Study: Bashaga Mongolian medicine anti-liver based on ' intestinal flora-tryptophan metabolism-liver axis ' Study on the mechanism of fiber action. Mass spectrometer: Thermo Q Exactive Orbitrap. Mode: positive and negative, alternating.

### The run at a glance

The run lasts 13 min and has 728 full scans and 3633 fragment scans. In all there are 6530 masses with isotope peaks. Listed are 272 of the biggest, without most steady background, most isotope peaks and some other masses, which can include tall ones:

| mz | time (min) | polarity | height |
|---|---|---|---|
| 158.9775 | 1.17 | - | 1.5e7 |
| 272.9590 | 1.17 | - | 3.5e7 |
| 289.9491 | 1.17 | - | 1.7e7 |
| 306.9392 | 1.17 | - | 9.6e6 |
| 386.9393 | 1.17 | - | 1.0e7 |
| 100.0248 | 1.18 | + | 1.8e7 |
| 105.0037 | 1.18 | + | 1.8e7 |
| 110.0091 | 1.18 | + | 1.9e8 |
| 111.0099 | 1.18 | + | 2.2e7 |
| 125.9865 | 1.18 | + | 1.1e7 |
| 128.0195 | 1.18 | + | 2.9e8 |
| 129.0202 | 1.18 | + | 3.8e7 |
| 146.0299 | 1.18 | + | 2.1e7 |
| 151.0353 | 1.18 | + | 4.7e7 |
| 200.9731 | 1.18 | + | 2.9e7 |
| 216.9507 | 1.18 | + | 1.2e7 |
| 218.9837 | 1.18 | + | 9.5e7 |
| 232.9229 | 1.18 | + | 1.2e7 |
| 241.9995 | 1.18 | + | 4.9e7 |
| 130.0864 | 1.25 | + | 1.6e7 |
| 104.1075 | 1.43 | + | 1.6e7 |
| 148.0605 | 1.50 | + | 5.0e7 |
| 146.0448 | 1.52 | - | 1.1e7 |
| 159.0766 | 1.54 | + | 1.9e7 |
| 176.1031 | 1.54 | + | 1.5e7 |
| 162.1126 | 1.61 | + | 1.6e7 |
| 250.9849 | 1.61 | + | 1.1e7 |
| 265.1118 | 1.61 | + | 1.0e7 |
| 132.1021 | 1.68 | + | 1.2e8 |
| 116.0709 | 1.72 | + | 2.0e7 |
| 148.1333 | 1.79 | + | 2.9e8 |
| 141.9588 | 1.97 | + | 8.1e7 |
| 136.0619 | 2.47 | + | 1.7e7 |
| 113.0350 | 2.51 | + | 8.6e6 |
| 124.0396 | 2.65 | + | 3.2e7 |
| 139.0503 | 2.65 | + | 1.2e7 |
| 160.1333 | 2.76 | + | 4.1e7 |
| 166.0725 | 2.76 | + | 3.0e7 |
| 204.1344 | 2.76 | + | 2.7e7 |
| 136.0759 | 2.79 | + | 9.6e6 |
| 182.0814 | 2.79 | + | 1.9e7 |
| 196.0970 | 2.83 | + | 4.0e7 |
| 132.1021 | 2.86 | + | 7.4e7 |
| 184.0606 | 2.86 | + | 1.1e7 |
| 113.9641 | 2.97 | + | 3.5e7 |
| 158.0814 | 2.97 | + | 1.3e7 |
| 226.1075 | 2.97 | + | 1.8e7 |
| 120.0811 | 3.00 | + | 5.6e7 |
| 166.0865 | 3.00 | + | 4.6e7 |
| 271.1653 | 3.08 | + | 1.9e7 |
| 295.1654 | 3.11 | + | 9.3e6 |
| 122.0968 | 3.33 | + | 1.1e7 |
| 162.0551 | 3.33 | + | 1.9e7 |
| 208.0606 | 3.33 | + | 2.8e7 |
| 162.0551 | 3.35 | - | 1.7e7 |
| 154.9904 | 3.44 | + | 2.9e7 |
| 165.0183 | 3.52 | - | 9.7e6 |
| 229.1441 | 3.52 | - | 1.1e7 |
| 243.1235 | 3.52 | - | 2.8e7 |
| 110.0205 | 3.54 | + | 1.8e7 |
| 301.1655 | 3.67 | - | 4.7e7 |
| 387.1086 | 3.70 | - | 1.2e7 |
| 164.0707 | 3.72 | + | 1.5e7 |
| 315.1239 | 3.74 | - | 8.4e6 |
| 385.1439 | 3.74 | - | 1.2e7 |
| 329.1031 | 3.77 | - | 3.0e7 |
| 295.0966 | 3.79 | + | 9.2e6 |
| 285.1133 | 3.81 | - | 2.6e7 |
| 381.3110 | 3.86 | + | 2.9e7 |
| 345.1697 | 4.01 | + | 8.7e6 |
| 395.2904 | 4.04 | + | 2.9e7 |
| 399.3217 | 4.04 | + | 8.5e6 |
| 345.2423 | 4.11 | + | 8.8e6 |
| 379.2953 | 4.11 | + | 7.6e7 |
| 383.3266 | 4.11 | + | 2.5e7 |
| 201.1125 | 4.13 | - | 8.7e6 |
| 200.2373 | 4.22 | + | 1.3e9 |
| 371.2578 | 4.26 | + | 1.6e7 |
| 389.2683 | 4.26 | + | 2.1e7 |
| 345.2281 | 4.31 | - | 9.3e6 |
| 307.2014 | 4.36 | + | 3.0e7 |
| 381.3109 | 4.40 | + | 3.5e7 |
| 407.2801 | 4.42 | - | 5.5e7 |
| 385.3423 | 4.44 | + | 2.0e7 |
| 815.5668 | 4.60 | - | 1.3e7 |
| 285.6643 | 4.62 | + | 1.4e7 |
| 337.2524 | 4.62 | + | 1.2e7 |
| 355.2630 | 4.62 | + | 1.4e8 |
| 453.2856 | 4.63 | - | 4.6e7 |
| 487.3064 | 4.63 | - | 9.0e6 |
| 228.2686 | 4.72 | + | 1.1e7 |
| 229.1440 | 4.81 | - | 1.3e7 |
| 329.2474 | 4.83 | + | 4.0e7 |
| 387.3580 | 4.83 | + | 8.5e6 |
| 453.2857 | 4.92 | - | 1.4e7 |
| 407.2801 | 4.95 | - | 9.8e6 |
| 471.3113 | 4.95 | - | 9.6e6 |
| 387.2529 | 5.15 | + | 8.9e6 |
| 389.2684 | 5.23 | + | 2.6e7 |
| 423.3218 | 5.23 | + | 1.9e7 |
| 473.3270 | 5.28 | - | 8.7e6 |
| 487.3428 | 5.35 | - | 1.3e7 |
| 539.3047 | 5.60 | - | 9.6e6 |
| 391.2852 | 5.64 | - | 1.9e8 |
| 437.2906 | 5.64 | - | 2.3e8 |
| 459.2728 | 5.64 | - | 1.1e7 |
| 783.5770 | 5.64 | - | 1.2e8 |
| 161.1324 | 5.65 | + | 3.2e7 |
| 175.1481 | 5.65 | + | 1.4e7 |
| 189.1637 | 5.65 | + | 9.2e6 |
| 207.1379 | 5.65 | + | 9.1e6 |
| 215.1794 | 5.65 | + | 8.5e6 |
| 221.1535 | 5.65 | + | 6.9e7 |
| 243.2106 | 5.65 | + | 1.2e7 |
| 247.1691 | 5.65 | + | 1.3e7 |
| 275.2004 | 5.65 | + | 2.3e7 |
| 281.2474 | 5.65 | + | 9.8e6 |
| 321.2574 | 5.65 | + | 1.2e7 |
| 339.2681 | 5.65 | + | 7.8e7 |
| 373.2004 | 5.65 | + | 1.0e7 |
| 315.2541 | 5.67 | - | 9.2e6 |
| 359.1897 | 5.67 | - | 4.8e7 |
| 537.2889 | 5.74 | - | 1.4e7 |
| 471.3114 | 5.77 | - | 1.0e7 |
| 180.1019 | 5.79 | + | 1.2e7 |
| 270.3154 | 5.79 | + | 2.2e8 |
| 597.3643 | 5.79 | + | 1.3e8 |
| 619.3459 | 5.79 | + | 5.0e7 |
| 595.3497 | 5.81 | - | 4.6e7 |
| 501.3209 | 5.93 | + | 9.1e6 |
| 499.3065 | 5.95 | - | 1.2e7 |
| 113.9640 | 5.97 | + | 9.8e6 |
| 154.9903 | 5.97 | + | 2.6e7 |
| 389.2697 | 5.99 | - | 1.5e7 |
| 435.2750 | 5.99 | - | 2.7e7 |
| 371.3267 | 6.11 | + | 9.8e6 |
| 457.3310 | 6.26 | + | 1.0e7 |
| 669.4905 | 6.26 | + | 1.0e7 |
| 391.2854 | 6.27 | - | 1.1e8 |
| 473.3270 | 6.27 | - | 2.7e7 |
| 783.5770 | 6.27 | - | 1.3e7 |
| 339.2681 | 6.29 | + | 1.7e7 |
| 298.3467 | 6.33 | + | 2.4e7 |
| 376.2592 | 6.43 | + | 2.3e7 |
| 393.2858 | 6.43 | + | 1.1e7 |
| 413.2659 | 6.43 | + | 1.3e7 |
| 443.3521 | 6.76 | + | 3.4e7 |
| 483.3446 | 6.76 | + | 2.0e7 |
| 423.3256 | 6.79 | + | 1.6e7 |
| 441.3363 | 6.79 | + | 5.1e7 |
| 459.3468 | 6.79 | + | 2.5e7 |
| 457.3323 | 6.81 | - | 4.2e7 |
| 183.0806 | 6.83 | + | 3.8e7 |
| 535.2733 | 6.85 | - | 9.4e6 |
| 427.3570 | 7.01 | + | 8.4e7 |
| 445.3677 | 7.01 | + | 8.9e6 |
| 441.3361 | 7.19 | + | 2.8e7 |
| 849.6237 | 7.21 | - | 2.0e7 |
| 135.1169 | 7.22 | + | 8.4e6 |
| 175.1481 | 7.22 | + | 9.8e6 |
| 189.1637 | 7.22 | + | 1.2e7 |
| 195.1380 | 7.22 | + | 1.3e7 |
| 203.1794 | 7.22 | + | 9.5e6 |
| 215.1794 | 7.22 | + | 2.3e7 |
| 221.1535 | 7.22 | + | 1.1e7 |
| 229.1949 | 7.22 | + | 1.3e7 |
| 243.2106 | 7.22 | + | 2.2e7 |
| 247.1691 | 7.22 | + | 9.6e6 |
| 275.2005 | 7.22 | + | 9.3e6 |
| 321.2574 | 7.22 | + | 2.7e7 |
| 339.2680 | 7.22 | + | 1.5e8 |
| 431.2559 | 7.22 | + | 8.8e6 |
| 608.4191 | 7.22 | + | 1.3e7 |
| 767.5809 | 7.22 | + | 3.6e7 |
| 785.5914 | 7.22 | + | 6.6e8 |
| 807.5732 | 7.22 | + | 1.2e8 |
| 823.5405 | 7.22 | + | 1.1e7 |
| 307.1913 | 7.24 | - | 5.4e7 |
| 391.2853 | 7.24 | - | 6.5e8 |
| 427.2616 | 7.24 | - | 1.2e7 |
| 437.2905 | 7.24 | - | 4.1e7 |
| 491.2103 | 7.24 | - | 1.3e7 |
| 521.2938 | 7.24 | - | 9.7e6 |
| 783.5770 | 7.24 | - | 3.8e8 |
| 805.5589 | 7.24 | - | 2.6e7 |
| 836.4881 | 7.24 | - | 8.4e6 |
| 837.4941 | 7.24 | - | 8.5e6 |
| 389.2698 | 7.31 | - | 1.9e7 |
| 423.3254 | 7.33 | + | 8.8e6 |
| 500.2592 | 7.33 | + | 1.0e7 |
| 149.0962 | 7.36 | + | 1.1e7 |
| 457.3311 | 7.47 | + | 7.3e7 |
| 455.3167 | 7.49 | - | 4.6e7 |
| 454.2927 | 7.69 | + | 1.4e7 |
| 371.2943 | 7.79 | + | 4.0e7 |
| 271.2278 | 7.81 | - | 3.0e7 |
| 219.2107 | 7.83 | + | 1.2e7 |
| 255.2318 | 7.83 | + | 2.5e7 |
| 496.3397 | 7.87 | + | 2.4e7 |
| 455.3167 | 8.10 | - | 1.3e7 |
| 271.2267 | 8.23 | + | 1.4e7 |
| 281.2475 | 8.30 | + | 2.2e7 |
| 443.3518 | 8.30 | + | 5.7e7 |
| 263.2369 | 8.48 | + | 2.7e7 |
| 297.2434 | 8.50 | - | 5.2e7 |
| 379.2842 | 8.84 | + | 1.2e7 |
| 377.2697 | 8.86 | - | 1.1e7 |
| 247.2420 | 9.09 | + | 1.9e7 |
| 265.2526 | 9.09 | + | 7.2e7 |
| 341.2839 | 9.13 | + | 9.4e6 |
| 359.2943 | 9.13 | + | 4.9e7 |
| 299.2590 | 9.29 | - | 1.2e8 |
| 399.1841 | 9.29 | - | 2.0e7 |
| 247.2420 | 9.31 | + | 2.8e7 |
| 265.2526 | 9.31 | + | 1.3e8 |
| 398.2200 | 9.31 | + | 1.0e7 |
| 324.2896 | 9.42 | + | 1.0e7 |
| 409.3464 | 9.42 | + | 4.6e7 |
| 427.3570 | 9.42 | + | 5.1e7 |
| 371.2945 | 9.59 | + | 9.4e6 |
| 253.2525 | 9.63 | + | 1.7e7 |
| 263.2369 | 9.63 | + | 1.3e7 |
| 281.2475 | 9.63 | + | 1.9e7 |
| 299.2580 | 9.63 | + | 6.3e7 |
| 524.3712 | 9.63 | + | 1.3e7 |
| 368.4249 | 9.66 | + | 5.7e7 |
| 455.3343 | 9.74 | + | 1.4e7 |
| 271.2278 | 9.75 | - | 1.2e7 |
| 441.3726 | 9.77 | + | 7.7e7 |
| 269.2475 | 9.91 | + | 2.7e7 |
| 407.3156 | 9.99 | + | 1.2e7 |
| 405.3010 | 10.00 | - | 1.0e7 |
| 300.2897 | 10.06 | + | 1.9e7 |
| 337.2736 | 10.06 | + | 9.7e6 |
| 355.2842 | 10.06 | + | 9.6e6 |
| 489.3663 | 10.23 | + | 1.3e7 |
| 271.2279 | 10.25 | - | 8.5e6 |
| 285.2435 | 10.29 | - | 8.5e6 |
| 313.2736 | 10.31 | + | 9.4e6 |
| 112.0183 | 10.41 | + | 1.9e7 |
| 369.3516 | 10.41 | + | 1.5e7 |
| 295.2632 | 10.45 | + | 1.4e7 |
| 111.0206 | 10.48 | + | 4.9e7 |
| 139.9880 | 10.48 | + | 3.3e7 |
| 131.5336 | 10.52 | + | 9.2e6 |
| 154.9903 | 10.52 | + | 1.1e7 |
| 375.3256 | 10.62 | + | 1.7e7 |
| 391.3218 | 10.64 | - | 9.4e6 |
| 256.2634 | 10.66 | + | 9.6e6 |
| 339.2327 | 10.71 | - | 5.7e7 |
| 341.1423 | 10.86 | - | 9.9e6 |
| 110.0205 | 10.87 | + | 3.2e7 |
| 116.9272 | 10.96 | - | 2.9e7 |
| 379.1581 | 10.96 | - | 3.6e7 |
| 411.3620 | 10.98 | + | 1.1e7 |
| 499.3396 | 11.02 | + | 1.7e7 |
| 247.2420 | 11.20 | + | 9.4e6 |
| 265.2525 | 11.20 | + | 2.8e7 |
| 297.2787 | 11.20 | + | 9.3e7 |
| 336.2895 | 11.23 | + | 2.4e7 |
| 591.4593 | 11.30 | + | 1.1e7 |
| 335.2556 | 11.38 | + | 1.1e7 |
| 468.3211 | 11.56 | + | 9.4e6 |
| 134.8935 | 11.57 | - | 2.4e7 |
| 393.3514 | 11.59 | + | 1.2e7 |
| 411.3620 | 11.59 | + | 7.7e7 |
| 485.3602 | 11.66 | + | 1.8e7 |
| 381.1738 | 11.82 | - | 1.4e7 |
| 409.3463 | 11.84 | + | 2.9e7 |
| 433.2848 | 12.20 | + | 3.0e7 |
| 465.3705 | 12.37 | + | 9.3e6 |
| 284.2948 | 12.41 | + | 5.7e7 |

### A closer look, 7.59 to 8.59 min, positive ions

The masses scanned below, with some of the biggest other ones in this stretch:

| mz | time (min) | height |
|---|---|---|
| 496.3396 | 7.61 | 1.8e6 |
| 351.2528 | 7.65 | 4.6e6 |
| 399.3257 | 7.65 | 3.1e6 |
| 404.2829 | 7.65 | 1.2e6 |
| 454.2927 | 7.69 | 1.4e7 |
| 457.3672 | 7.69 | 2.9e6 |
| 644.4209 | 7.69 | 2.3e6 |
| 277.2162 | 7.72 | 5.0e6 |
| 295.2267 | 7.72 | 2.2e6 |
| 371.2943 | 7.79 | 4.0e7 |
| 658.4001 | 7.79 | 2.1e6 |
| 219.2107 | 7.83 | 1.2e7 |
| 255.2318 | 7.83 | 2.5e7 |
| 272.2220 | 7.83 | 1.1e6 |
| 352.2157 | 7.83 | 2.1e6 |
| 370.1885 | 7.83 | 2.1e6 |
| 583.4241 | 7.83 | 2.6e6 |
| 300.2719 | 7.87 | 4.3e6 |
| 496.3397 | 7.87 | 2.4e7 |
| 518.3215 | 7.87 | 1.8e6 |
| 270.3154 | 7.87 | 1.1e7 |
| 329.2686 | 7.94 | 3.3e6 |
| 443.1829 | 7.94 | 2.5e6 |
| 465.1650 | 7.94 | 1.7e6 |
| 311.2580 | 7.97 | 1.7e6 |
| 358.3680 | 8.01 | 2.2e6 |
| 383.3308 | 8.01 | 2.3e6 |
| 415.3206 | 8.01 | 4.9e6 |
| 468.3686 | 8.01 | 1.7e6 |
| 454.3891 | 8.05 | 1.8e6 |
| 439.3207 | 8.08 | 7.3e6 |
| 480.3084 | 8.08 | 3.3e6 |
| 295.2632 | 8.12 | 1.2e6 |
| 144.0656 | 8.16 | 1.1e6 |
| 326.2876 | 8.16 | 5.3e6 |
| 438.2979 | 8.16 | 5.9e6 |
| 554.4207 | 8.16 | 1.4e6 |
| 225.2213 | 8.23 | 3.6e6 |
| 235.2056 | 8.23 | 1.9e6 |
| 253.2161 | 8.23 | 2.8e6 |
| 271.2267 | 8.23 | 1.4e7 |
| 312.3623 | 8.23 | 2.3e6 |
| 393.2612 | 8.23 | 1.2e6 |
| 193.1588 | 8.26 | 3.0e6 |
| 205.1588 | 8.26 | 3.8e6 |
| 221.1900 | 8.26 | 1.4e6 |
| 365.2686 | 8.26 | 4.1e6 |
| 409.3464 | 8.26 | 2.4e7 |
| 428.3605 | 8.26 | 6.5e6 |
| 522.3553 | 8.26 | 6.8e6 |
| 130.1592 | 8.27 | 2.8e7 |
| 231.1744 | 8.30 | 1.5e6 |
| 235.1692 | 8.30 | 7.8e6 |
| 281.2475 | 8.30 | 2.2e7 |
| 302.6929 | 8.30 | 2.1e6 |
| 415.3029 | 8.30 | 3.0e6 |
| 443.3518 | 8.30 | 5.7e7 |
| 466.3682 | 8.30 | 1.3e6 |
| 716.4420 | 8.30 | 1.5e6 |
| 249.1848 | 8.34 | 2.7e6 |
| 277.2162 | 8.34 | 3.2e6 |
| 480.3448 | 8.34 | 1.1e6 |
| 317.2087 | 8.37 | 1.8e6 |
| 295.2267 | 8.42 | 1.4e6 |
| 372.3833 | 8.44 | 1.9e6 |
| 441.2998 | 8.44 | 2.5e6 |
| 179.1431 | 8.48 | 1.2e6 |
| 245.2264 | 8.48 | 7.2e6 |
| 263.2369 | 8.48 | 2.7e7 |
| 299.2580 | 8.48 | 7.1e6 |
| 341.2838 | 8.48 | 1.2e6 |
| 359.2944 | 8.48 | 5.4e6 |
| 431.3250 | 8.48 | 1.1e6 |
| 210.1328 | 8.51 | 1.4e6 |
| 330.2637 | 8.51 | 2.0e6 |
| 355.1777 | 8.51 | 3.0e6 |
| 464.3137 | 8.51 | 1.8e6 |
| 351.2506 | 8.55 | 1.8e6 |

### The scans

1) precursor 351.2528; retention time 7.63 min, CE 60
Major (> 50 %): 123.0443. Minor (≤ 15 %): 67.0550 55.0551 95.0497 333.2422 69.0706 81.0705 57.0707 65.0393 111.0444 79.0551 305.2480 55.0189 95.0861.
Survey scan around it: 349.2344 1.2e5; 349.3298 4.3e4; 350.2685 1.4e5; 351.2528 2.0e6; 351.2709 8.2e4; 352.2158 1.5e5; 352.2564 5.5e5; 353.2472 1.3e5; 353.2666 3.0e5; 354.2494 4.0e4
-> Likely formula C21H34O4 ([M+H]+, ion C21H35O4+).
Annotated peaks:
  123.0443: C7H7O2+
  95.0497: C6H7O+
  81.0705: C6H9+
  69.0706: C5H9+
  67.0550: C5H7+
  65.0393: C5H5+
  57.0707: C4H9+
  55.0551: C4H7+
Candidates for C21H34O4 [M+H]+, with the chance of each:
  9% O=C(O)CCCCCCCCCCCCCCc1cc(O)cc(O)c1 (in silico)
  6% [(2R)-1-(3,5-dihydroxyphenyl)tridecan-2-yl] acetate, CCCCCCCCCCCC(Cc1cc(O)cc(O)c1)OC(C)=O
  85% none of these

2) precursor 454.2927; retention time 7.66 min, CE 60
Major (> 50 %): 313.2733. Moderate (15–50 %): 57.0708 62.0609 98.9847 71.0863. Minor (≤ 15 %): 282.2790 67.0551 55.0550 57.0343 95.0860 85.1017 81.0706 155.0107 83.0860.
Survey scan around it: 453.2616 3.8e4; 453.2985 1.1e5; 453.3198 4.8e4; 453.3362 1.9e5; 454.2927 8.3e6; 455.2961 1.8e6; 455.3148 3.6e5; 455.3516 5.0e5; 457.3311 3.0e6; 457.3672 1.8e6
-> Likely the lipid LPE 16:0 (C21H44NO7P, [M+H]+).
Annotated peaks:
  155.0107: C3H8O5P+
  98.9847: H4O4P+
  95.0860: C7H11+
  85.1017: C6H13+
  83.0860: C6H11+
  81.0706: C6H9+
  71.0863: C5H11+
  67.0551: C5H7+
  62.0609: C2H8NO+
  57.0708: C4H9+
  57.0343: C3H5O+
  55.0550: C4H7+

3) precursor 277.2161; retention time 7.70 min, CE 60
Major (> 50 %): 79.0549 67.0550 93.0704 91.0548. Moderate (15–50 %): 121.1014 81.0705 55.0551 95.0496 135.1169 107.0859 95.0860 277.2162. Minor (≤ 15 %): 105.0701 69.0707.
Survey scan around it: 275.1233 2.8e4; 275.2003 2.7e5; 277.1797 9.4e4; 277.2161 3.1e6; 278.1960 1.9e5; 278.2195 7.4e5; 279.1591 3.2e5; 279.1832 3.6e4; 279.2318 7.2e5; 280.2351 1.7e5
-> Composition C18H29O2+; not identified further.
Annotated peaks:
  277.2162: precursor
  135.1169: C10H15+ loss of C8H14O2
  121.1014: C9H13+ loss of C9H16O2
  107.0859: C8H11+ loss of C10H18O2
  105.0701: C8H9+ loss of C10H20O2
  95.0860: C7H11+ loss of C11H18O2
  95.0496: C6H7O+ loss of C12H22O
  93.0704: C7H9+ loss of C11H20O2
  91.0548: C7H7+ loss of C11H22O2
  81.0705: C6H9+ loss of C12H20O2
  79.0549: C6H7+ loss of C12H22O2
  69.0707: C5H9+
  67.0550: C5H7+
  55.0551: C4H7+

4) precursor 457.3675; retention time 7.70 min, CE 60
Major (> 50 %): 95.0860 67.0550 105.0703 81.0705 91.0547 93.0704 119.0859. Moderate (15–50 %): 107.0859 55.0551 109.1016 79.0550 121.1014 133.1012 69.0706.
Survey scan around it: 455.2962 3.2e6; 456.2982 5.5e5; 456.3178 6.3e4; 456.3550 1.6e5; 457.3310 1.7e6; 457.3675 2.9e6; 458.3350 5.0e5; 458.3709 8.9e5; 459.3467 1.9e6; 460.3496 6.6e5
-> Composition C30H49O3+; not identified further.
Annotated peaks:
  133.1012: C10H13+
  121.1014: C9H13+
  119.0859: C9H11+
  109.1016: C8H13+
  107.0859: C8H11+
  105.0703: C8H9+
  95.0860: C7H11+
  93.0704: C7H9+
  91.0547: C7H7+
  81.0705: C6H9+
  79.0550: C6H7+
  69.0706: C5H9+
  67.0550: C5H7+
  55.0551: C4H7+

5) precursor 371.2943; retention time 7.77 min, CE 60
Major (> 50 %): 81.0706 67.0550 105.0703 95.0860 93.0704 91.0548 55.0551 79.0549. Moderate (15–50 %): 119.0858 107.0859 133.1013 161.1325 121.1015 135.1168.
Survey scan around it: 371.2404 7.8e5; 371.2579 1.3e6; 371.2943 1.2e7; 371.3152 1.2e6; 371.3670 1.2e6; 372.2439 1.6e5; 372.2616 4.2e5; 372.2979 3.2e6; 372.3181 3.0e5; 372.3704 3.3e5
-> Composition C25H39O2+; not identified further.
Annotated peaks:
  161.1325: C12H17+
  135.1168: C10H15+
  133.1013: C10H13+
  121.1015: C9H13+
  119.0858: C9H11+
  107.0859: C8H11+
  105.0703: C8H9+
  95.0860: C7H11+
  93.0704: C7H9+
  91.0548: C7H7+
  81.0706: C6H9+
  79.0549: C6H7+
  67.0550: C5H7+
  55.0551: C4H7+
Candidates for C25H42O4 [M+H-2H2O]+, with the chance of each:
  8% Methyl Deoxycholate, COC(=O)CCC(C)C1CCC2C3CCC4CC(O)CCC4(C)C3CC(O)C12C
  3% COC(=O)CCC(C)C1CCC2C3CCC4CC(O)CCC4(C)C3C(O)CC12C
  89% none of these

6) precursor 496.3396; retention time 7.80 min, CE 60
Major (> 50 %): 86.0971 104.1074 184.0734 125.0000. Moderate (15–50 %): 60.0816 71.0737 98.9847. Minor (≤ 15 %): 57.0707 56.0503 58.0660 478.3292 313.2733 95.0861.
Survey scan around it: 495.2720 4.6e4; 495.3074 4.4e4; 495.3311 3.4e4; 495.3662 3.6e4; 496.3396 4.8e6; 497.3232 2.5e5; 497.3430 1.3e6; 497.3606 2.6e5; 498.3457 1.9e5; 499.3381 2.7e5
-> Level 3: LPC 16:0 | C24H50NO7P | [M+H]+.
Annotated peaks:
  184.0734: C5H15NO4P+
  125.0000: C2H6O4P+
  104.1074: C5H14NO+
  98.9847: H4O4P+
  86.0971: C5H12N+
  60.0816: C3H10N+
  58.0660: C3H8N+
  57.0707: C4H9+
  56.0503: C3H6N+

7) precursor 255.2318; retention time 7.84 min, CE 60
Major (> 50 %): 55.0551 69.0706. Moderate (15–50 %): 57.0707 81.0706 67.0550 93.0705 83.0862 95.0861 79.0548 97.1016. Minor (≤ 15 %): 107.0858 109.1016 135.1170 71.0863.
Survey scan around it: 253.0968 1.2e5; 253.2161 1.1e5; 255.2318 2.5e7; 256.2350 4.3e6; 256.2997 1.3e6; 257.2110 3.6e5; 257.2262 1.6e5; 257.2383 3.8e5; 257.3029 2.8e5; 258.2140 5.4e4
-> Composition C16H31O2+; not identified further.
Annotated peaks:
  135.1170: C10H15+
  109.1016: C8H13+ loss of C8H18O2
  107.0858: C8H11+
  97.1016: C7H13+ loss of C9H18O2
  95.0861: C7H11+ loss of C9H20O2
  93.0705: C7H9+
  83.0862: C6H11+ loss of C10H20O2
  81.0706: C6H9+ loss of C10H22O2
  79.0548: C6H7+
  71.0863: C5H11+ loss of C11H20O2
  69.0706: C5H9+ loss of C11H22O2
  67.0550: C5H7+ loss of C11H24O2
  57.0707: C4H9+ loss of C12H22O2
  55.0551: C4H7+

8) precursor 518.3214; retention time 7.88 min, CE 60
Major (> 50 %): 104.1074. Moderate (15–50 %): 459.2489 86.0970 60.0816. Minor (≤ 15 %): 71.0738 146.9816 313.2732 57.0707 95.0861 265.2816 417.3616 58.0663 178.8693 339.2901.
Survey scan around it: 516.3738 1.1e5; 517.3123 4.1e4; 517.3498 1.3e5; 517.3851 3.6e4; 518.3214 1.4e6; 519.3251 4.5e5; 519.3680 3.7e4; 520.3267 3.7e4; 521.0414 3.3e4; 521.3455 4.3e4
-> Appears at about the same time as scan 6, and the two masses fit one molecule, C24H50NO7P, as [M+H]+ there and [M+Na]+ here. C24H50NO7P, seen as [M+Na]+: LPC 16:0. The spectrum gives chain length, not branching or attachment site.
Annotated peaks:
  146.9816: C2H5NaO4P+
  104.1074: C5H14NO+
  95.0861: C7H11+
  86.0970: C5H12N+

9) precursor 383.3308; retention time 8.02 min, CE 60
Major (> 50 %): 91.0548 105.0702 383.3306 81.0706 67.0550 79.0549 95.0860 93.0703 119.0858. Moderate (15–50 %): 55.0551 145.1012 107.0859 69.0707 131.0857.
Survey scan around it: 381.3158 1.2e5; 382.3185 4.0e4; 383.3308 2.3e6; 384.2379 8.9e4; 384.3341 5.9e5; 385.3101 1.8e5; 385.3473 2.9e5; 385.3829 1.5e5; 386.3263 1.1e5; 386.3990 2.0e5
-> Composition C27H43O+; not identified further. Class: Steroids and steroid derivatives.
Annotated peaks:
  383.3306: precursor
  145.1012: C11H13+
  131.0857: C10H11+
  119.0858: C9H11+
  107.0859: C8H11+
  105.0702: C8H9+
  95.0860: C7H11+
  93.0703: C7H9+
  91.0548: C7H7+
  81.0706: C6H9+
  79.0549: C6H7+
  69.0707: C5H9+
  67.0550: C5H7+
  55.0551: C4H7+

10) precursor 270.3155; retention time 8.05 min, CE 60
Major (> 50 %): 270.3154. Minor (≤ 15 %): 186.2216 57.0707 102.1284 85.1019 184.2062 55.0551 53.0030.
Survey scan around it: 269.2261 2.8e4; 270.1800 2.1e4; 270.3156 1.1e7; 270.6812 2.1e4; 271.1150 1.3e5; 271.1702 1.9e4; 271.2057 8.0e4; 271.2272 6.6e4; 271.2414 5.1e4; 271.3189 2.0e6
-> Composition C18H40N+; not identified further.
Annotated peaks:
  270.3154: precursor
  186.2216: C12H28N+ loss of C6H12
  184.2062: C12H26N+ loss of C6H14
  102.1284: C6H16N+ loss of C12H24
  85.1019: C6H13+ loss of C12H27N
  57.0707: C4H9+
  55.0551: C4H7+

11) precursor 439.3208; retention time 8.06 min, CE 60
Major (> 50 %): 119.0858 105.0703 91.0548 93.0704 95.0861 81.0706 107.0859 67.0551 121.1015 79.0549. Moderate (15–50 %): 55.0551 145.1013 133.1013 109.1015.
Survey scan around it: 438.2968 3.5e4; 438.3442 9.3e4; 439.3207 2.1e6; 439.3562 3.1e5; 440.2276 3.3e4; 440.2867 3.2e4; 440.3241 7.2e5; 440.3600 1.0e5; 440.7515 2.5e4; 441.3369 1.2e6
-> Composition C29H43O3+; not identified further.
Annotated peaks:
  145.1013: C11H13+
  133.1013: C10H13+
  121.1015: C9H13+
  119.0858: C9H11+
  109.1015: C8H13+
  107.0859: C8H11+
  105.0703: C8H9+
  95.0861: C7H11+
  93.0704: C7H9+
  91.0548: C7H7+
  81.0706: C6H9+
  79.0549: C6H7+
  67.0551: C5H7+
  55.0551: C4H7+

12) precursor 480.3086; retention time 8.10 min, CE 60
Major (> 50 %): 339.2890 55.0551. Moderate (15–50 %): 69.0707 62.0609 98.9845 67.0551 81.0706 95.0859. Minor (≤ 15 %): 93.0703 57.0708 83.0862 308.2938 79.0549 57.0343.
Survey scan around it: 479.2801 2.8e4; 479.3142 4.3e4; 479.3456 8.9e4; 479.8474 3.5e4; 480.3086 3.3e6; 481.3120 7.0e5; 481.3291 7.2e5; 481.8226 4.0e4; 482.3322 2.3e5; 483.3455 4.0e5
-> LPE 18:1, C23H46NO7P, [M+H]+; lysophosphatidylethanolamine by its class-specific fragments. The chain is known only by its carbons and double bonds.
Annotated peaks:
  98.9845: H4O4P+
  95.0859: C7H11+
  93.0703: C7H9+
  83.0862: C6H11+
  81.0706: C6H9+
  79.0549: C6H7+
  69.0707: C5H9+
  67.0551: C5H7+
  62.0609: C2H8NO+
  57.0708: C4H9+
  57.0343: C3H5O+
  55.0551: C4H7+

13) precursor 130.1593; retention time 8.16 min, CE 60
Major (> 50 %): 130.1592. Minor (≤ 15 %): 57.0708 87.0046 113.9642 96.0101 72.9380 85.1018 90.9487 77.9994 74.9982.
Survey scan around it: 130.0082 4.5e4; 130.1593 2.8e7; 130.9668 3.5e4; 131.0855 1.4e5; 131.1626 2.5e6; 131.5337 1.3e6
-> Ion formula probably C8H20N+.

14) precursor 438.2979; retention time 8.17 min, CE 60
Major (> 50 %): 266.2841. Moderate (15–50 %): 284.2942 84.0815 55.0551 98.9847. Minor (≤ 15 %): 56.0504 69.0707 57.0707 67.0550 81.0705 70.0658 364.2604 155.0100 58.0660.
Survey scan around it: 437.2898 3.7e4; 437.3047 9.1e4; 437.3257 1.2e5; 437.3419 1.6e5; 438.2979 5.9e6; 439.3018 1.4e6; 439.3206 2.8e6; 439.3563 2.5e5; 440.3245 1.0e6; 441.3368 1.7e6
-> Composition C21H45NO6P+; not identified further.

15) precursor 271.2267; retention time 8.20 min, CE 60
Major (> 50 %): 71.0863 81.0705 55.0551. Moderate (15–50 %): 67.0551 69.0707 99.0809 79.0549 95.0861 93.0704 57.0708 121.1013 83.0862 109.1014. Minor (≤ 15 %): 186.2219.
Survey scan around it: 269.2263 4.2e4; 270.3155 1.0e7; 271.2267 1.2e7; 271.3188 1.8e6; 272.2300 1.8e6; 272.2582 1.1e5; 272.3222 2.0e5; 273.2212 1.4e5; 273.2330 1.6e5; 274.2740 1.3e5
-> Likely formula C16H30O3 ([M+H]+, ion C16H31O3+).
Annotated peaks:
  121.1013: C9H13+
  109.1014: C8H13+ loss of C8H18O3
  99.0809: C6H11O+ loss of C10H20O2
  95.0861: C7H11+ loss of C9H20O3
  93.0704: C7H9+
  83.0862: C6H11+ loss of C10H20O3
  81.0705: C6H9+ loss of C10H22O3
  79.0549: C6H7+
  71.0863: C5H11+
  69.0707: C5H9+
  67.0551: C5H7+
  57.0708: C4H9+
  55.0551: C4H7+

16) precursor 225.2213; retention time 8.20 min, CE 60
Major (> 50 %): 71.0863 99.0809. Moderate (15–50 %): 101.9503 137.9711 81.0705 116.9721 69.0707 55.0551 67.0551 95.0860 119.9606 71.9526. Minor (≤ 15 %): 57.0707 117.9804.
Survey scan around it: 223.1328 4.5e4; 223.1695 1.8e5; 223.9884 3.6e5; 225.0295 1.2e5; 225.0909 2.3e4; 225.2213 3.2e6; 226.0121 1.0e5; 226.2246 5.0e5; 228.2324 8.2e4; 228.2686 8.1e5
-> Likely formula C15H28O ([M+H]+, ion C15H29O+).
Annotated peaks:
  99.0809: C6H11O+ loss of C9H18
  95.0860: C7H11+ loss of C8H18O
  81.0705: C6H9+ loss of C9H20O
  71.0863: C5H11+ loss of C10H18O
  69.0707: C5H9+ loss of C10H20O
  67.0551: C5H7+ loss of C10H22O
  57.0707: C4H9+ loss of C11H20O
  55.0551: C4H7+ loss of C11H22O
Candidates for C15H28O [M+H]+, with the chance of each:
  15% C=CCCCCCCCC(=O)CCCCC (in silico)
  85% none of these

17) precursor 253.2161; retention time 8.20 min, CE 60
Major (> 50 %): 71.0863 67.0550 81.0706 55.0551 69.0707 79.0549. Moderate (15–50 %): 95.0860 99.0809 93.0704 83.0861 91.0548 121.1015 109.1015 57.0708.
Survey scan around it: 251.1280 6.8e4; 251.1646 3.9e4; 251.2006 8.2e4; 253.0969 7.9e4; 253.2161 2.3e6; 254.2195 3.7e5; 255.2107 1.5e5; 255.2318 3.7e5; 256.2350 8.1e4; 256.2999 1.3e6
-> Comes out with scan 15, and together they fit one molecule, C16H30O3, as [M+H]+ there and [M+H-H2O]+ here. Tentatively the lipid FA 16:1;O (C16H30O3, [M+H-H2O]+).
Annotated peaks:
  121.1015: C9H13+ loss of C7H16O2
  109.1015: C8H13+ loss of C8H16O2
  99.0809: C6H11O+ loss of C10H18O
  95.0860: C7H11+ loss of C9H18O2
  93.0704: C7H9+ loss of C9H20O2
  91.0548: C7H7+
  83.0861: C6H11+ loss of C10H18O2
  81.0706: C6H9+ loss of C10H20O2
  79.0549: C6H7+ loss of C10H22O2
  71.0863: C5H11+ loss of C11H18O2
  69.0707: C5H9+ loss of C11H20O2
  67.0550: C5H7+ loss of C11H22O2
  57.0708: C4H9+ loss of C12H20O2
  55.0551: C4H7+ loss of C12H22O2

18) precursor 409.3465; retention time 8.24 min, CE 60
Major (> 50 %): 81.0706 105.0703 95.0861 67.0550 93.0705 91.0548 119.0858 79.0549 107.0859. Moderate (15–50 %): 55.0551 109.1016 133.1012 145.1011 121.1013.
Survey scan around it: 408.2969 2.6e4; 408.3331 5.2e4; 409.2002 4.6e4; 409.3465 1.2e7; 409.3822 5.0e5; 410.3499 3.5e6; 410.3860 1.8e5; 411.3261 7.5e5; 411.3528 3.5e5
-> Composition C29H45O+; not identified further.
Annotated peaks:
  145.1011: C11H13+
  133.1012: C10H13+
  121.1013: C9H13+
  119.0858: C9H11+
  109.1016: C8H13+
  107.0859: C8H11+
  105.0703: C8H9+
  95.0861: C7H11+
  93.0705: C7H9+
  91.0548: C7H7+
  81.0706: C6H9+
  79.0549: C6H7+
  67.0550: C5H7+
  55.0551: C4H7+

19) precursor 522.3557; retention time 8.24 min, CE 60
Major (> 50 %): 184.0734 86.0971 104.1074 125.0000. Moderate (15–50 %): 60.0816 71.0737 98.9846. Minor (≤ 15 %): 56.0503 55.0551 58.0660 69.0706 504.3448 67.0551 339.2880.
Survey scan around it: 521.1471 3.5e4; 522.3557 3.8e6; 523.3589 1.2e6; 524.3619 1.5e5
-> Lipid: LPC 18:1 (C26H52NO7P, [M+H]+).
Annotated peaks:
  184.0734: C5H15NO4P+
  125.0000: C2H6O4P+
  104.1074: C5H14NO+
  98.9846: H4O4P+
  86.0971: C5H12N+
  69.0706: C5H9+
  60.0816: C3H10N+
  58.0660: C3H8N+
  56.0503: C3H6N+
  55.0551: C4H7+

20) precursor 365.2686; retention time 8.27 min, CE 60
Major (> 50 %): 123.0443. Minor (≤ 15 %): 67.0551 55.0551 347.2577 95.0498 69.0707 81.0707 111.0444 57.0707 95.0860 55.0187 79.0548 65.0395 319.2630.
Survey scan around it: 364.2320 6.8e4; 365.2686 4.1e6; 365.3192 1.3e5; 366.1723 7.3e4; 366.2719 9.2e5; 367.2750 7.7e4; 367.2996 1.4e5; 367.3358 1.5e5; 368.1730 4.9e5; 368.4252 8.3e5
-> Likely formula C22H36O4 ([M+H]+, ion C22H37O4+).
Annotated peaks:
  123.0443: C7H7O2+
  111.0444: C6H7O2+
  95.0498: C6H7O+
  81.0707: C6H9+
  69.0707: C5H9+
  67.0551: C5H7+
  55.0551: C4H7+
Candidates for C22H36O4 [M+H]+, with the chance of each:
  8% O=C(O)CCCCCCCCCCCCCCCc1cc(O)cc(O)c1 (in silico)
  3% CC(CCCCCCCCCCCCCc1cc(O)cc(O)c1)C(=O)O (in silico)
  89% none of these

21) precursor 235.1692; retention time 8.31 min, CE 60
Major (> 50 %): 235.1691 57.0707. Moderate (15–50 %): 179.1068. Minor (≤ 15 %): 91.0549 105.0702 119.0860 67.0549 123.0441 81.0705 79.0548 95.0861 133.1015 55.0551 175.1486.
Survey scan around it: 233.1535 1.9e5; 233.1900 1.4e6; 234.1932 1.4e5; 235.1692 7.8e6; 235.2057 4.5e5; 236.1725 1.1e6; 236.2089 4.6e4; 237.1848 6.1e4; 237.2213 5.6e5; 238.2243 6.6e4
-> Tentatively 3,5-Ditert-butyl-4-hydroxybenzaldehyde, CC(C)(C)c1cc(C=O)cc(C(C)(C)C)c1O (C15H22O2, [M+H]+).
Annotated peaks:
  235.1691: precursor
  179.1068: C11H15O2+ loss of C4H8
  133.1015: C10H13+ loss of C5H10O2
  123.0441: C7H7O2+ loss of C8H16
  119.0860: C9H11+ loss of C6H12O2
  105.0702: C8H9+ loss of C7H14O2
  95.0861: C7H11+ loss of C8H12O2
  91.0549: C7H7+ loss of C8H16O2
  81.0705: C6H9+ loss of C9H14O2
  79.0548: C6H7+ loss of C9H16O2
  67.0549: C5H7+ loss of C10H16O2
  57.0707: C4H9+ loss of C11H14O2
Candidates for C15H22O2 [M+H]+, with the chance of each:
  53% 3,5-Ditert-butyl-4-hydroxybenzaldehyde, CC(C)(C)c1cc(C=O)cc(C(C)(C)C)c1O
  12% 3,5-Di-tert-butylsalicylaldehyde, CC(C)(C)c1cc(C=O)c(O)c(C(C)(C)C)c1
  35% none of these

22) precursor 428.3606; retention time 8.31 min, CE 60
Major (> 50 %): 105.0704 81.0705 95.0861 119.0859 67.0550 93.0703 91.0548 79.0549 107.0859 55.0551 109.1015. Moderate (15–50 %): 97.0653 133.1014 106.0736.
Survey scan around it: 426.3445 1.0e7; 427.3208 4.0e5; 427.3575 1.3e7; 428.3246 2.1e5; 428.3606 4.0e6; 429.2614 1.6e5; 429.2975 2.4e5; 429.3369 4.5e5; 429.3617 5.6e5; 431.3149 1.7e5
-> Composition C29H47O2+; not identified further. What was isolated is the M+1 isotope of that ion.

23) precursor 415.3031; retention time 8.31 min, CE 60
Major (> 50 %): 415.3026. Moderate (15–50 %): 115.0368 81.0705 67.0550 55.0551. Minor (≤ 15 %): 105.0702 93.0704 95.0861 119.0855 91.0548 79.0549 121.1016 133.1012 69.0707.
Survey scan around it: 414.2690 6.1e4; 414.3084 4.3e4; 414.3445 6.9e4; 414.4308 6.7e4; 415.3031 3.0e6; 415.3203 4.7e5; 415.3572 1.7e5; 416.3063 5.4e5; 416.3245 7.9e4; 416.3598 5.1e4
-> By mass alone: 121.1016 C9H13+, 105.0702 C8H9+, 95.0861 C7H11+, 93.0704 C7H9+, 91.0548 C7H7+, 81.0705 C6H9+, 79.0549 C6H7+, 69.0707 C5H9+. No formula scored well. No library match.

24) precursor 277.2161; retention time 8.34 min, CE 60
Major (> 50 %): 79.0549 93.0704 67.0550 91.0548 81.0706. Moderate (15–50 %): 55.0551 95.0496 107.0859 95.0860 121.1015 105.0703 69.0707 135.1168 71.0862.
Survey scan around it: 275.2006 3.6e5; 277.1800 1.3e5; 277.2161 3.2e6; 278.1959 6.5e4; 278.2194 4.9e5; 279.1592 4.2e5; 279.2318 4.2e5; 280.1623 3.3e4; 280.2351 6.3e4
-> Composition C18H29O2+; not identified further.
Annotated peaks:
  135.1168: C10H15+ loss of C8H14O2
  121.1015: C9H13+ loss of C9H16O2
  107.0859: C8H11+ loss of C10H18O2
  105.0703: C8H9+ loss of C10H20O2
  95.0860: C7H11+ loss of C11H18O2
  95.0496: C6H7O+ loss of C12H22O
  93.0704: C7H9+ loss of C11H20O2
  91.0548: C7H7+ loss of C11H22O2
  81.0706: C6H9+ loss of C12H20O2
  79.0549: C6H7+ loss of C12H22O2
  71.0862: C5H11+
  69.0707: C5H9+
  67.0550: C5H7+
  55.0551: C4H7+

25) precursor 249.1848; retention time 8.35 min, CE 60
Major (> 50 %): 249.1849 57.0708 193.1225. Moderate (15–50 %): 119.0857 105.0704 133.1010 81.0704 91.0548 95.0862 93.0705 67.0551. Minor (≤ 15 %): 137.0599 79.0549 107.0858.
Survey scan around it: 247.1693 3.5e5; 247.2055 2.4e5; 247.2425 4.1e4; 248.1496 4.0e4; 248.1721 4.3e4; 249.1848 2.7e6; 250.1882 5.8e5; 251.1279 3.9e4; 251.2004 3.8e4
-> Likely formula C16H24O2 ([M+H]+, ion C16H25O2+).
Annotated peaks:
  249.1849: precursor
  193.1225: C12H17O2+ loss of C4H8
  137.0599: C8H9O2+ loss of C8H16
  133.1010: C10H13+ loss of C6H12O2
  119.0857: C9H11+ loss of C7H14O2
  107.0858: C8H11+ loss of C8H14O2
  105.0704: C8H9+ loss of C8H16O2
  95.0862: C7H11+ loss of C9H14O2
  93.0705: C7H9+ loss of C9H16O2
  91.0548: C7H7+ loss of C9H18O2
  81.0704: C6H9+ loss of C10H16O2
  79.0549: C6H7+ loss of C10H18O2
  67.0551: C5H7+ loss of C11H18O2
  57.0708: C4H9+ loss of C12H16O2

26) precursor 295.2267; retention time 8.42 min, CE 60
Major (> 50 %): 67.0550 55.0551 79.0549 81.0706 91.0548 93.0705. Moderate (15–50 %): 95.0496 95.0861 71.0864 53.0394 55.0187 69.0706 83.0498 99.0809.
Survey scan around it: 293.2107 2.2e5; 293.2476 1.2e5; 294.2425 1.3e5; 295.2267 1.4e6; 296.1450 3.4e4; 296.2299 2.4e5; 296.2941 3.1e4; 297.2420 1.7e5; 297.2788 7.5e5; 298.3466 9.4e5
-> Likely formula C18H30O3 ([M+H]+, ion C18H31O3+).
Annotated peaks:
  99.0809: C6H11O+ loss of C12H20O2
  95.0861: C7H11+
  95.0496: C6H7O+
  93.0705: C7H9+
  91.0548: C7H7+
  83.0498: C5H7O+
  81.0706: C6H9+
  79.0549: C6H7+
  71.0864: C5H11+
  69.0706: C5H9+
  67.0550: C5H7+
  55.0551: C4H7+
  55.0187: C3H3O+
  53.0394: C4H5+

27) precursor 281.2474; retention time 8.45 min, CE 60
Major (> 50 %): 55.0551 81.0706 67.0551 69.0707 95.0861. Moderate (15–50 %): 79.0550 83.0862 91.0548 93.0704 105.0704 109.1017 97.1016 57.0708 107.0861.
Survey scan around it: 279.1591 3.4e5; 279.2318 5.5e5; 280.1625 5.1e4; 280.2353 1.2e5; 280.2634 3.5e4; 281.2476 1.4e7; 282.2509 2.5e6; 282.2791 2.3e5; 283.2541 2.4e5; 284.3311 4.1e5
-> Composition C18H33O2+; not identified further.
Annotated peaks:
  109.1017: C8H13+ loss of C10H20O2
  107.0861: C8H11+ loss of C10H22O2
  105.0704: C8H9+
  97.1016: C7H13+ loss of C11H20O2
  95.0861: C7H11+ loss of C11H22O2
  93.0704: C7H9+ loss of C11H24O2
  91.0548: C7H7+
  83.0862: C6H11+ loss of C12H22O2
  81.0706: C6H9+
  79.0550: C6H7+
  69.0707: C5H9+
  67.0551: C5H7+
  57.0708: C4H9+
  55.0551: C4H7+

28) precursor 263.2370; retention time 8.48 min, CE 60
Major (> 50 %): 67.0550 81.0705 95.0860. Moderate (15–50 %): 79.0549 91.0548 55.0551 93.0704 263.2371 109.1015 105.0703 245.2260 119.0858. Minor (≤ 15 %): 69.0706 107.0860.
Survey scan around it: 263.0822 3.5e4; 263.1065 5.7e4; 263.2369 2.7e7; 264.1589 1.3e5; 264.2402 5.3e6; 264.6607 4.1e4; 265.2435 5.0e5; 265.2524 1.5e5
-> Composition C18H31O+; not identified further.
Annotated peaks:
  263.2371: precursor
  119.0858: C9H11+ loss of C9H20O
  109.1015: C8H13+ loss of C10H18O
  107.0860: C8H11+ loss of C10H20O
  105.0703: C8H9+ loss of C10H22O
  95.0860: C7H11+ loss of C11H20O
  93.0704: C7H9+ loss of C11H22O
  91.0548: C7H7+ loss of C11H24O
  81.0705: C6H9+ loss of C12H22O
  79.0549: C6H7+ loss of C12H24O
  69.0706: C5H9+ loss of C13H22O
  67.0550: C5H7+ loss of C13H24O
  55.0551: C4H7+

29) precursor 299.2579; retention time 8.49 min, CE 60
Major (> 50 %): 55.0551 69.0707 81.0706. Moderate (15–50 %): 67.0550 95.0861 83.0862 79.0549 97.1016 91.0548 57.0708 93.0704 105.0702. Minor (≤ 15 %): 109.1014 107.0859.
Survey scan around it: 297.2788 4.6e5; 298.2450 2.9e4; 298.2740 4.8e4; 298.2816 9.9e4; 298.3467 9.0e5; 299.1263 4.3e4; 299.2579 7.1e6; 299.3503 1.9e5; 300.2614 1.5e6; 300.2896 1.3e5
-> Composition C18H35O3+; not identified further.
Annotated peaks:
  109.1014: C8H13+ loss of C10H22O3
  107.0859: C8H11+
  105.0702: C8H9+
  97.1016: C7H13+
  95.0861: C7H11+
  93.0704: C7H9+
  91.0548: C7H7+
  83.0862: C6H11+
  81.0706: C6H9+
  79.0549: C6H7+
  69.0707: C5H9+
  67.0550: C5H7+
  57.0708: C4H9+
  55.0551: C4H7+

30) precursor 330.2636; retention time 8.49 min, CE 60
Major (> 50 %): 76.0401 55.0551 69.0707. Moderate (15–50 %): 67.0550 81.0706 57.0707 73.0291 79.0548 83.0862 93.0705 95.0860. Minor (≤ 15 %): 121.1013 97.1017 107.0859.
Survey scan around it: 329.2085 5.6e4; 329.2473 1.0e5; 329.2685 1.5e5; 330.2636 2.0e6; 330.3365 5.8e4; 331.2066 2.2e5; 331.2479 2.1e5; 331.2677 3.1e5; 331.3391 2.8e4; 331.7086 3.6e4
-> Likely formula C18H35NO4 ([M+H]+, ion C18H36NO4+).
Annotated peaks:
  121.1013: C9H13+
  107.0859: C8H11+
  97.1017: C7H13+
  95.0860: C7H11+
  93.0705: C7H9+
  83.0862: C6H11+
  81.0706: C6H9+
  79.0548: C6H7+
  76.0401: C2H6NO2+
  73.0291: C3H5O2+
  69.0707: C5H9+
  67.0550: C5H7+
  57.0707: C4H9+
  55.0551: C4H7+
Candidates for C18H35NO4 [M+H]+, with the chance of each:
  12% 3-hydroxyhexadecanoyl glycine, CCCCCCCCCCCCCC(O)CC(=O)NCC(=O)O
  7% O=C(O)CNC(=O)CCCCCCCCCCCCCCCO (in silico)
  81% none of these

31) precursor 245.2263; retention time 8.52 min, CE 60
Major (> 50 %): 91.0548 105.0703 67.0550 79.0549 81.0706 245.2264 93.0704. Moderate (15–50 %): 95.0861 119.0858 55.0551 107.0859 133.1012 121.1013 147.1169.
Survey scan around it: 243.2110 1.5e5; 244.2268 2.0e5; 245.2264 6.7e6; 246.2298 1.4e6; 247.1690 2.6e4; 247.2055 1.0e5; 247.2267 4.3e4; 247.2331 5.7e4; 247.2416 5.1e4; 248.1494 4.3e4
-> Composition C18H29+; not identified further.
Annotated peaks:
  245.2264: precursor
  147.1169: C11H15+ loss of C7H14
  133.1012: C10H13+ loss of C8H16
  121.1013: C9H13+ loss of C9H16
  119.0858: C9H11+ loss of C9H18
  107.0859: C8H11+ loss of C10H18
  105.0703: C8H9+ loss of C10H20
  95.0861: C7H11+ loss of C11H18
  93.0704: C7H9+ loss of C11H20
  91.0548: C7H7+ loss of C11H22
  81.0706: C6H9+ loss of C12H20
  79.0549: C6H7+ loss of C12H22
  67.0550: C5H7+ loss of C13H22
  55.0551: C4H7+ loss of C14H22

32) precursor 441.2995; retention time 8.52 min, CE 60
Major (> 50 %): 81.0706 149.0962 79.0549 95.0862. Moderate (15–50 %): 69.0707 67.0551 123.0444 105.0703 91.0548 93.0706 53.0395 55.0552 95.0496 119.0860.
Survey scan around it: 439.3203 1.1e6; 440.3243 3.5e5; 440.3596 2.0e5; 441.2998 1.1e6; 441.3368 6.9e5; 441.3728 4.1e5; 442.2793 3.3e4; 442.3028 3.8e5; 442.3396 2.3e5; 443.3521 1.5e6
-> Ion formula probably C28H41O4+. The call may need more than this one scan.
Annotated peaks:
  149.0962: C10H13O+
  123.0444: C7H7O2+
  119.0860: C9H11+
  105.0703: C8H9+
  95.0862: C7H11+
  95.0496: C6H7O+
  93.0706: C7H9+
  91.0548: C7H7+
  81.0706: C6H9+
  79.0549: C6H7+
  69.0707: C5H9+
  67.0551: C5H7+
  55.0552: C4H7+
  53.0395: C4H5+

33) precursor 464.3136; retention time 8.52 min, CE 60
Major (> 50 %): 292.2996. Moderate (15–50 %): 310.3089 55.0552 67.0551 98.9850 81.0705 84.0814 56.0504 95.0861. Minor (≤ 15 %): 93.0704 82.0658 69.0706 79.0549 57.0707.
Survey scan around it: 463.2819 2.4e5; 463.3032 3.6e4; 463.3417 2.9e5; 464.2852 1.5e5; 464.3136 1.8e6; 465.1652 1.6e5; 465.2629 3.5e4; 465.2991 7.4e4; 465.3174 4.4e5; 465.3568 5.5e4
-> Ion formula probably C23H47NO6P+.
Annotated peaks:
  98.9850: H4O4P+
  95.0861: C7H11+
  93.0704: C7H9+
  84.0814: C5H10N+
  82.0658: C5H8N+
  81.0705: C6H9+
  79.0549: C6H7+
  69.0706: C5H9+
  67.0551: C5H7+
  57.0707: C4H9+
  56.0504: C3H6N+
  55.0552: C4H7+

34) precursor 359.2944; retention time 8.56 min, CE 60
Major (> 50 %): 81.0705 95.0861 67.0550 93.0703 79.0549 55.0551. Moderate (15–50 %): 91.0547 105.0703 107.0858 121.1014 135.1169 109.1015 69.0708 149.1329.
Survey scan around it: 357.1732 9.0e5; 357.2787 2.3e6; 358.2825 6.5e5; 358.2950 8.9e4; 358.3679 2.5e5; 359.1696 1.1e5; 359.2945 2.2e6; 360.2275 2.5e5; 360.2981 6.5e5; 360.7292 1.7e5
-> Composition C24H39O2+; not identified further.
Annotated peaks:
  149.1329: C11H17+
  135.1169: C10H15+
  121.1014: C9H13+
  109.1015: C8H13+
  107.0858: C8H11+
  105.0703: C8H9+
  95.0861: C7H11+
  93.0703: C7H9+
  91.0547: C7H7+
  81.0705: C6H9+
  79.0549: C6H7+
  69.0708: C5H9+
  67.0550: C5H7+
  55.0551: C4H7+

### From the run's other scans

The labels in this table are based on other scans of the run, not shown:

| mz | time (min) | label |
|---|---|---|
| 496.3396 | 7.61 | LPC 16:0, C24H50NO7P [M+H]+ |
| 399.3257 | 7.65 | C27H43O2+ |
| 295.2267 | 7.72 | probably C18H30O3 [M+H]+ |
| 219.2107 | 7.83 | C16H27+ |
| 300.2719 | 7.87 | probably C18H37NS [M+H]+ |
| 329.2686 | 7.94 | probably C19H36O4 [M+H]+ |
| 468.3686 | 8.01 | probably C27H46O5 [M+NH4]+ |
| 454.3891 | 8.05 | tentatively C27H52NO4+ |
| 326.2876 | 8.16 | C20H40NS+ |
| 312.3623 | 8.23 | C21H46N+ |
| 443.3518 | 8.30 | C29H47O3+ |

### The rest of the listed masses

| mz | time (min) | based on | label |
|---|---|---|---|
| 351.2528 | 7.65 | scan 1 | probably C21H34O4 [M+H]+ |
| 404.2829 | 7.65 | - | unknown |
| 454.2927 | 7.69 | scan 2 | likely LPE 16:0, C21H44NO7P [M+H]+ |
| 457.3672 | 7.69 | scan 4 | C30H49O3+ |
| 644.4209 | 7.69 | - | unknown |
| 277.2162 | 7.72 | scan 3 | C18H29O2+ |
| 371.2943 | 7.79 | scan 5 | C25H39O2+ |
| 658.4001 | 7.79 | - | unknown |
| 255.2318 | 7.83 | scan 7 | C16H31O2+ |
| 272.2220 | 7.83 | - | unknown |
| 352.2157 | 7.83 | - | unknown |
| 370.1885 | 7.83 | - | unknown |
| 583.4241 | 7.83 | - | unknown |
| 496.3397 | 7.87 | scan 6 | LPC 16:0, C24H50NO7P [M+H]+ |
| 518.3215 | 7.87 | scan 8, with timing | probably [M+Na]+ of the molecule that gives 496.3397 (LPC 16:0) |
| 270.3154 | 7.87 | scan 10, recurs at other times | C18H40N+ (perhaps background, or a peak's tail) |
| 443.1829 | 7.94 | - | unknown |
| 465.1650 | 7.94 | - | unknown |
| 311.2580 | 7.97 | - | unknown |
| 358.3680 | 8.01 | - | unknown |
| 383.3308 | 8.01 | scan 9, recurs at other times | C27H43O+ (perhaps background, or a peak's tail) |
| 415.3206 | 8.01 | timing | probably [M+H-2H2O]+ of the molecule that gives 468.3686 (C27H46O5) |
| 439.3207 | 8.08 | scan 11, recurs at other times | C29H43O3+ (perhaps background, or a peak's tail) |
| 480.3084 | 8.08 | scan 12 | LPE 18:1, C23H46NO7P [M+H]+ |
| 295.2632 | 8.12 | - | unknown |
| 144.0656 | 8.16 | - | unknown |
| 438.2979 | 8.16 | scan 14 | probably C21H45NO6P+ |
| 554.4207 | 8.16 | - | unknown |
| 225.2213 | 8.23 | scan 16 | probably C15H28O [M+H]+ |
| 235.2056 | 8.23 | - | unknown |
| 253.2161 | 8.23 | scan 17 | tentatively FA 16:1;O, C16H30O3 [M+H-H2O]+ |
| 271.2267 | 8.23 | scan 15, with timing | probably [M+H]+ of the molecule that gives 253.2161 (tentatively FA 16:1;O) |
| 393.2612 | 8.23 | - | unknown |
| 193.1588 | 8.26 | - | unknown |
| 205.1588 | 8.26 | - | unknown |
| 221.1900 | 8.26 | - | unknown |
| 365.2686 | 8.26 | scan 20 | probably C22H36O4 [M+H]+ |
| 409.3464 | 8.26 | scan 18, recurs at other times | C29H45O+ (perhaps background, or a peak's tail) |
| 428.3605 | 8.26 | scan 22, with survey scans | probably an isotope peak of 427.3572 |
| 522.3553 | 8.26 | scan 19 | LPC 18:1, C26H52NO7P [M+H]+ |
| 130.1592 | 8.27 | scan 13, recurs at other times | tentatively C8H20N+ (perhaps background, or a peak's tail) |
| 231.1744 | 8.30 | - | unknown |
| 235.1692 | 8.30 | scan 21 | tentatively 3,5-Ditert-butyl-4-hydroxybenzaldehyde, C15H22O2 [M+H]+, usually a lab contaminant |
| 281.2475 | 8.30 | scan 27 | C18H33O2+ |
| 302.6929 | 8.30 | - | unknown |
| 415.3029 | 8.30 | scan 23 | unknown |
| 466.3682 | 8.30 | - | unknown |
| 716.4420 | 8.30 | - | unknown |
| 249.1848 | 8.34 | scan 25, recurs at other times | probably C16H24O2 [M+H]+ (perhaps background, or a peak's tail) |
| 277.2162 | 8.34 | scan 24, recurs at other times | C18H29O2+ (perhaps background, or a peak's tail) |
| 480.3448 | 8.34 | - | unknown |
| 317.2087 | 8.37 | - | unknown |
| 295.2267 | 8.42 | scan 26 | probably C18H30O3 [M+H]+ |
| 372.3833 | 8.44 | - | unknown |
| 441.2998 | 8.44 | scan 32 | tentatively C28H41O4+ |
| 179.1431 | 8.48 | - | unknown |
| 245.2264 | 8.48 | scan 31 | C18H29+ |
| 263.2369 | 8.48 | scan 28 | C18H31O+ |
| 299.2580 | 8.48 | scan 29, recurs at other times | C18H35O3+ (perhaps background, or a peak's tail) |
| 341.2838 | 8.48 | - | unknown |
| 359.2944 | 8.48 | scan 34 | C24H39O2+ |
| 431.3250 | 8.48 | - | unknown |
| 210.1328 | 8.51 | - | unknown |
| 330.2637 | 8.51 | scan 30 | probably C18H35NO4 [M+H]+ |
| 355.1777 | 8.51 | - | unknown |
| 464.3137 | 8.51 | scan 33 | tentatively C23H47NO6P+ |
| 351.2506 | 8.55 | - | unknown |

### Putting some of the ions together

- At 7.87 min, 2 masses probably come from one molecule, LPC 16:0 (C24H50NO7P): 496.3397 [M+H]+ and 518.3215 [M+Na]+.
- At 8.01 min, 2 masses probably come from one molecule, C27H46O5: 468.3686 [M+NH4]+ and 415.3206 [M+H-2H2O]+.
- At 8.23 min, 2 masses probably come from one molecule, tentatively FA 16:1;O (C16H30O3): 253.2161 [M+H-H2O]+ and 271.2267 [M+H]+.